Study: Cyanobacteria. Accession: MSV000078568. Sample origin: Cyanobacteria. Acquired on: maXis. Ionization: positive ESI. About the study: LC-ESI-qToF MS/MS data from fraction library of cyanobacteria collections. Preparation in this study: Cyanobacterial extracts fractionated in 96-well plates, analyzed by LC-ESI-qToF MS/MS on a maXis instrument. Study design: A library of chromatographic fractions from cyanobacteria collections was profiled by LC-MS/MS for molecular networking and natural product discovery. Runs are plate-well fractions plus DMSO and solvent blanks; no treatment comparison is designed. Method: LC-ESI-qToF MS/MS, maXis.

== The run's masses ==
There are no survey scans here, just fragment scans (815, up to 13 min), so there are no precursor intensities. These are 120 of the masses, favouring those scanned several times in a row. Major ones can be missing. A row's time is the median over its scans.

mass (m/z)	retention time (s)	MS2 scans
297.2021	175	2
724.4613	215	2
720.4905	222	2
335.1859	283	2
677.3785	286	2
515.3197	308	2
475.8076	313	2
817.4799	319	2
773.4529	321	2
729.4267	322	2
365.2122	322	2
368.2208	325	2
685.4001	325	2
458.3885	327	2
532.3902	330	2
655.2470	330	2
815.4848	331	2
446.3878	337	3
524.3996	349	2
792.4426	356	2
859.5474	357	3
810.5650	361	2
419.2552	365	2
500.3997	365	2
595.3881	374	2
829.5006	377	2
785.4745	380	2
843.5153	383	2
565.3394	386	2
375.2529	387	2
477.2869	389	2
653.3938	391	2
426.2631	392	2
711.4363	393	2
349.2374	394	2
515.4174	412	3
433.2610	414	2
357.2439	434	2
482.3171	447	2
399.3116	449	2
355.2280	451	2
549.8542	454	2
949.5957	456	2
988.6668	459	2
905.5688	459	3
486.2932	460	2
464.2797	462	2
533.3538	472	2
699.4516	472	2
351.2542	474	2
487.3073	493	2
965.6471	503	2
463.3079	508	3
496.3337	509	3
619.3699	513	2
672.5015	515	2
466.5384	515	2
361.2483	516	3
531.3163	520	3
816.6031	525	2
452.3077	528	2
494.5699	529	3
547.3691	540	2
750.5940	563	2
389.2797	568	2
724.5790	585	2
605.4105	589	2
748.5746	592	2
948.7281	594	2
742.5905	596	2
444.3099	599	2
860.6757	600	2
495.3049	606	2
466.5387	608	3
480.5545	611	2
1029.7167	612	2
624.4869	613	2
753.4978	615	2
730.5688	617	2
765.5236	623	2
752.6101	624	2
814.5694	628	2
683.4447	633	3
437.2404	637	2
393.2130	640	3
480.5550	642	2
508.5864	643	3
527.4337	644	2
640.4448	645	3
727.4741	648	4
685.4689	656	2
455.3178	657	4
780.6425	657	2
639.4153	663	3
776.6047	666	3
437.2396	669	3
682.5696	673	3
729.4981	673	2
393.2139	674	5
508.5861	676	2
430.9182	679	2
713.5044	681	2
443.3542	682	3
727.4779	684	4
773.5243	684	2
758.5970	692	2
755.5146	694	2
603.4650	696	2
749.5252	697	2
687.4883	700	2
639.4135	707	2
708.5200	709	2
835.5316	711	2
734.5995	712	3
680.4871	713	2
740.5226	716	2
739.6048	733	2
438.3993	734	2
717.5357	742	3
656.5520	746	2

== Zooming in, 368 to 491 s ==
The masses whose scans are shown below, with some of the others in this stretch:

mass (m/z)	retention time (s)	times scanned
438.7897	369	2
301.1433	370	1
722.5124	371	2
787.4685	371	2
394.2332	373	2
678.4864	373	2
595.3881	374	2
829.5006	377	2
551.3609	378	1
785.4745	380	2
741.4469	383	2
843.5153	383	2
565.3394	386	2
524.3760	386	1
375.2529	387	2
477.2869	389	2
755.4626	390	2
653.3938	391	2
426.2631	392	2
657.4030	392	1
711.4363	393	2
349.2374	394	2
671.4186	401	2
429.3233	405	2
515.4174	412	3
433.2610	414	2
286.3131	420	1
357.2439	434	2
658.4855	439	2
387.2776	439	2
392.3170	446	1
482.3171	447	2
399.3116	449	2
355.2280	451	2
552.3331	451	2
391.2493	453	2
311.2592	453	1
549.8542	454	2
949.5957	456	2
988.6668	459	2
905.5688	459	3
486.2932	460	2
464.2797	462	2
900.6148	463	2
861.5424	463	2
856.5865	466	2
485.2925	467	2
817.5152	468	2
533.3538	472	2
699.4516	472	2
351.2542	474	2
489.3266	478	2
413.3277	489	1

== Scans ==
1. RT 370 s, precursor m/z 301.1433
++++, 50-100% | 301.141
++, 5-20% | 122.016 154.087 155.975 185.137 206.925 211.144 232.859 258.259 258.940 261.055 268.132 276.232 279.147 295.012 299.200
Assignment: Best ion formula, uncertain: C16H22NaO4+. Another ion of the same compound would help confirm this.

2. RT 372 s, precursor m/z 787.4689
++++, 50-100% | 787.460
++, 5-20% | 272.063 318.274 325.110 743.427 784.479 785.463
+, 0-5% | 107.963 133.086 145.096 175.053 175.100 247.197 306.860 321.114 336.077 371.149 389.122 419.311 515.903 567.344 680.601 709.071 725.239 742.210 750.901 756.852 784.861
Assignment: Best ion formula, uncertain: C36H76NaO12S2+. The call may need more than this one scan.

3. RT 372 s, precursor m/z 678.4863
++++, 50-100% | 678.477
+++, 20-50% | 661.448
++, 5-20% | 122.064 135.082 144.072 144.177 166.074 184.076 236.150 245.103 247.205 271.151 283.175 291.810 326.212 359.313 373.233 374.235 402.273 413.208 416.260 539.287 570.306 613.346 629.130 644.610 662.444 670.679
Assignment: Best ion formula, uncertain: C35H68NO11+. A better scan would help confirm this.

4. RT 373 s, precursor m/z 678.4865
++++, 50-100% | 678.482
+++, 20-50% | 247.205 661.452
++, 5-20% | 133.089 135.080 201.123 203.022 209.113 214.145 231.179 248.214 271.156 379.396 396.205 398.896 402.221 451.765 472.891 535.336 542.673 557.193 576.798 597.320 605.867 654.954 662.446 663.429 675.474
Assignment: Best ion formula, uncertain: C35H68NO11+. A better scan would help confirm this.

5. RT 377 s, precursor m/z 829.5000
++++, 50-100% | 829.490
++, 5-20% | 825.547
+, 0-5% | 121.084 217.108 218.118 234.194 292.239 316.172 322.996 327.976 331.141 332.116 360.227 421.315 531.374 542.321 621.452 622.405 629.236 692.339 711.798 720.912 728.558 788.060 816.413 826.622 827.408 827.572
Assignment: Best ion formula, uncertain: C44H70N5O8S+. The selected precursor is its M+1 isotope peak.

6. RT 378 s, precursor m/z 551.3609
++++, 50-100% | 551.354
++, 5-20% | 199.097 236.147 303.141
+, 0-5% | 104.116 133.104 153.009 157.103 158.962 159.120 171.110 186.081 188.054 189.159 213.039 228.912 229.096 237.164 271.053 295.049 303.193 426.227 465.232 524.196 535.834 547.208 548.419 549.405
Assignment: Best ion formula, uncertain: C29H52NaO8+. Another ion of the same compound would help confirm this.

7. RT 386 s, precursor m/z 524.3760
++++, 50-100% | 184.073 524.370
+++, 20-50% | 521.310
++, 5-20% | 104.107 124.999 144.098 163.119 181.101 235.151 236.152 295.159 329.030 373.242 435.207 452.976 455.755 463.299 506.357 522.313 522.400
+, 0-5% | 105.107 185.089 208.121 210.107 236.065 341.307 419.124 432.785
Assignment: Best ion formula, uncertain: C26H55NO7P+. Class: Glycerophospholipids.
Peak formulas, by exact mass:
  104.107 = C5H14NO+
  124.999 = C2H6O4P+
  181.101 = C14H13+
  184.073 = C5H15NO4P+
  341.307 = C21H41O3+
  506.357 = C26H53NO6P+
  524.370 = precursor

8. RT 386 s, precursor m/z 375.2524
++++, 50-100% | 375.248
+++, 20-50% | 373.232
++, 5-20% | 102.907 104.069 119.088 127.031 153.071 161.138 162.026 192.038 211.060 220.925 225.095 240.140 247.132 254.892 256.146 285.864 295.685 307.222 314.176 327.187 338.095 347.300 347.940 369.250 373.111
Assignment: Best ion formula, uncertain: C21H36NaO4+. Another ion of the same compound would help confirm this.

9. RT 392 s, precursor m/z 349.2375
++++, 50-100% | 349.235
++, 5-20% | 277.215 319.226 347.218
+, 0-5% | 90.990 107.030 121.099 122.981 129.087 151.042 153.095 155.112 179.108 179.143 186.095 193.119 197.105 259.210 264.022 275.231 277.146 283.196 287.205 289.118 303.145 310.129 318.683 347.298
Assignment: Best ion formula, uncertain: C21H33O4+.

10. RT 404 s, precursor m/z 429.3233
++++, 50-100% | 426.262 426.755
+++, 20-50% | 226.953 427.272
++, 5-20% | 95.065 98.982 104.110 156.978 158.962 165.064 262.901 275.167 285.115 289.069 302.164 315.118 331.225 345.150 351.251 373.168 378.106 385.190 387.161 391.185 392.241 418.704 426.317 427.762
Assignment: Best ion formula, uncertain: C22H46NaO6+. Another ion of the same compound would help confirm this.

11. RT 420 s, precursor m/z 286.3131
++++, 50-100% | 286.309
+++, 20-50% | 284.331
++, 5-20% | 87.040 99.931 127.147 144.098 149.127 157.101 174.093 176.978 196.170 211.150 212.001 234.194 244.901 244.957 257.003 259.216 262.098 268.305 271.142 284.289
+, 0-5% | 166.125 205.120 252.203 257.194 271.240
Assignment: Best ion formula, uncertain: C18H40NO+. A better scan would help confirm this.

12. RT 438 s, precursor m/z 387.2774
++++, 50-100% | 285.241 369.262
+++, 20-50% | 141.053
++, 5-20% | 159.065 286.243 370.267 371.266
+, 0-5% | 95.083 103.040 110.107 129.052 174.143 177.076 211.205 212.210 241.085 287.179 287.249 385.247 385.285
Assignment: Best ion formula, uncertain: C21H39O6+.
Peak formulas, by exact mass:
  141.053 = C7H9O3+
  159.065 = C7H11O4+
  285.241 = C17H33O3+
  369.262 = C21H37O5+

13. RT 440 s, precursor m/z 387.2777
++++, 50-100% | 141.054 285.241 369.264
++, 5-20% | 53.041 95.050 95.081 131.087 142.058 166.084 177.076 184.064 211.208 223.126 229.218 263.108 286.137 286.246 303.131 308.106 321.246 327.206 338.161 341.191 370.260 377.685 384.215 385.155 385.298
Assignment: Best ion formula, uncertain: C21H39O6+.
Peak formulas, by exact mass:
  95.050 = C6H7O+
  131.087 = C10H11+
  141.054 = C7H9O3+
  177.076 = C7H13O5+
  211.208 = C14H27O+
  229.218 = C14H29O2+
  285.241 = C17H33O3+
  321.246 = C20H33O3+
  369.264 = C21H37O5+

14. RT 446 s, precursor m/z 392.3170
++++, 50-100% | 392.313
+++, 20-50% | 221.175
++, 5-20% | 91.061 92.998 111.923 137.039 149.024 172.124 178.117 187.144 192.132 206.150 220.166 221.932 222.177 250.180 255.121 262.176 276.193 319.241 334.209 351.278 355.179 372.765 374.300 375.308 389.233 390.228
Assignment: Best ion formula, uncertain: C24H42NO3+. A better scan would help confirm this.

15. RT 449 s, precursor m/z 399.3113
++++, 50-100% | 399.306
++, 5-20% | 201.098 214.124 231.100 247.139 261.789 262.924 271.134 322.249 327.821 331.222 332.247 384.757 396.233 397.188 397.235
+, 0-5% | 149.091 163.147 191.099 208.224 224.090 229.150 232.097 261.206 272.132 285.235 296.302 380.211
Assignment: Best ion formula, uncertain: C21H44NaO5+. Another ion of the same compound would help confirm this.

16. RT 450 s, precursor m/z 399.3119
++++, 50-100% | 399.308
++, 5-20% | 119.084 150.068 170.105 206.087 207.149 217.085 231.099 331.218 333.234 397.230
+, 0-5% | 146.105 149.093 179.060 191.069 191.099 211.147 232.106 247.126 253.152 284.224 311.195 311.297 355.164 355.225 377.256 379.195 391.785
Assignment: Best ion formula, uncertain: C21H44NaO5+. Another ion of the same compound would help confirm this.

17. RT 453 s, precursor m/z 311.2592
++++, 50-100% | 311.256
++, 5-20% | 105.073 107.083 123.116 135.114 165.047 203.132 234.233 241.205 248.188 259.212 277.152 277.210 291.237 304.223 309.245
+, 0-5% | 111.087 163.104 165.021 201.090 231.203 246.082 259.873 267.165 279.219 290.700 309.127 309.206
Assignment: Best ion formula, uncertain: C19H35O3+. Another ion of the same compound would help confirm this.

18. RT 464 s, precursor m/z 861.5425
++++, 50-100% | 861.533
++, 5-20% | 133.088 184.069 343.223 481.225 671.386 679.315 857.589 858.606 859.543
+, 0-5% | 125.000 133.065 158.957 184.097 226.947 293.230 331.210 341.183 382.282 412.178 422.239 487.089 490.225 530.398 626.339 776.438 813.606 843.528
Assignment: Best ion formula, uncertain: C50H79NaO8P+. Another ion of the same compound would help confirm this.

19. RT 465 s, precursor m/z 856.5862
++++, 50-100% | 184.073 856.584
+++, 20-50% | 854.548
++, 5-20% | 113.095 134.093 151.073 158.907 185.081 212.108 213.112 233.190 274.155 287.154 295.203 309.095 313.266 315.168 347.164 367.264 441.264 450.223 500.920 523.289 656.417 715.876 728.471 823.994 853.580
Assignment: Ion C50H83NO8P+, likely [M+H-H2O]+ of C50H84NO9P; structure open.
Peak formulas, by exact mass:
  113.095 = C7H13O+
  184.073 = C5H15NO4P+
  185.081 = C9H13O4+
  212.108 = C14H14NO+
  213.112 = C11H17O4+
  233.190 = C16H25O+
  274.155 = C13H25NO3P+
  728.471 = C42H67NO7P+
  856.584 = precursor

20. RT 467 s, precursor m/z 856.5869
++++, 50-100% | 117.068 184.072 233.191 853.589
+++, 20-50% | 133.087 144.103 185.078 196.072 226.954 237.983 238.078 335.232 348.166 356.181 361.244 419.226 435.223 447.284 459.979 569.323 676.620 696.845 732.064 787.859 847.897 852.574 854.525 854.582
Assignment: A weak lead: PC 42:8;O, C50H84NO9P, [M+H-H2O]+.

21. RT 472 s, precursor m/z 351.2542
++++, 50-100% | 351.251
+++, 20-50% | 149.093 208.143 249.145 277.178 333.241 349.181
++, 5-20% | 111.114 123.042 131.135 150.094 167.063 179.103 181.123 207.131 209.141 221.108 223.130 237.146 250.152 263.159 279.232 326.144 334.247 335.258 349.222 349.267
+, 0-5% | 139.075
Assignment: Best ion formula, uncertain: C21H35O4+. A better scan would help confirm this. Some main peaks are unassigned, so the spectrum may be mixed.

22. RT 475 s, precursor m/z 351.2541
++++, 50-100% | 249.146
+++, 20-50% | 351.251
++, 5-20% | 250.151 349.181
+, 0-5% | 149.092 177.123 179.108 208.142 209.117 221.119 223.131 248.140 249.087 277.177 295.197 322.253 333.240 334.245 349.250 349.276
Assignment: Best ion formula, uncertain: C21H35O4+. A better scan would help confirm this.
Possible structures for C21H34O4 [M+H]+ (probability):
  CCCC1(C(=O)OC(C)C)C2C=CC(C2)C1(CCC)C(=O)OC(C)C: 0.10
  something else: 0.90
Peak formulas, by exact mass:
  179.108 = C11H15O2+
  221.119 = C13H17O3+
  223.131 = C13H19O3+
  249.146 = C15H21O3+
  333.240 = C21H33O3+
  351.251 = precursor

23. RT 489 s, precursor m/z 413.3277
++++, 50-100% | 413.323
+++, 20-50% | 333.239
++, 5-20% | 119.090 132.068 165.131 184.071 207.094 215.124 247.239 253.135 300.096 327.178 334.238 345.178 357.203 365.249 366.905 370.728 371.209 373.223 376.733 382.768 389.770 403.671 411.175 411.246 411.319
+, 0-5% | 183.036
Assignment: Best ion formula, uncertain: C22H46NaO5+. Another ion of the same compound would help confirm this.

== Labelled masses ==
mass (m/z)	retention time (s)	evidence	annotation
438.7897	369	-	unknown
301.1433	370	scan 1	tentatively C16H22NaO4+
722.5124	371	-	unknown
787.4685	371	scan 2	tentatively C36H76NaO12S2+
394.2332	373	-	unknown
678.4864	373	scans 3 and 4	tentatively C35H68NO11+
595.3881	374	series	likely a PEG-type polymer or detergent, in a series 44.026 Da apart in neutral mass
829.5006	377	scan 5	perhaps an isotope peak of C44H70N5O8S+, in a PEG-type series, so probably a contaminant
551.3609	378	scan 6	tentatively C29H52NaO8+, in a PEG-type series, so probably a contaminant
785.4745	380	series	likely a PEG-type polymer or detergent, in a series 44.026 Da apart in neutral mass
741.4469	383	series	likely a PEG-type polymer or detergent, in a series 44.026 Da apart in neutral mass
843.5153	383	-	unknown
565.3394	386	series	likely a PEG-type polymer or detergent, in a series 44.026 Da apart in neutral mass
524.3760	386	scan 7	tentatively C26H55NO7P+
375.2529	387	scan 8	tentatively C21H36NaO4+
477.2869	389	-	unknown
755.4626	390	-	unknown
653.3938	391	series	likely a PEG-type polymer or detergent, in a series 44.026 Da apart in neutral mass
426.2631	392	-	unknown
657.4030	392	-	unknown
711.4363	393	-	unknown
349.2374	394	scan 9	tentatively C21H33O4+
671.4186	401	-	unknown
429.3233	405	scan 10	tentatively C22H46NaO6+
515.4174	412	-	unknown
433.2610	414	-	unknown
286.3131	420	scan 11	tentatively C18H40NO+
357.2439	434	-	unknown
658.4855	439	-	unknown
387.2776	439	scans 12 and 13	tentatively C21H39O6+
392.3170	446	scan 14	tentatively C24H42NO3+
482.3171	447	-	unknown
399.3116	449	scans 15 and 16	tentatively C21H44NaO5+
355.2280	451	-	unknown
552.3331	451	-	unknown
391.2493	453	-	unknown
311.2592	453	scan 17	tentatively C19H35O3+
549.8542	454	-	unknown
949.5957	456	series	likely a PEG-type polymer or detergent, in a series 44.026 Da apart in neutral mass
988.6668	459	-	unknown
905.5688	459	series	likely a PEG-type polymer or detergent, in a series 44.026 Da apart in neutral mass
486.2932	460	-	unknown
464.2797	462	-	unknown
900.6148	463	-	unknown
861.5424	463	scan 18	tentatively C50H79NaO8P+, in a PEG-type series, so probably a contaminant
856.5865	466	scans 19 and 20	tentatively PC 42:8;O, C50H84NO9P [M+H-H2O]+
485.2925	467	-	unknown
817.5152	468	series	likely a PEG-type polymer or detergent, in a series 44.026 Da apart in neutral mass
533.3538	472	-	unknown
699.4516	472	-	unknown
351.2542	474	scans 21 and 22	tentatively C21H35O4+ (the spectrum may be mixed)
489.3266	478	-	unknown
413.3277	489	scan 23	tentatively C22H46NaO5+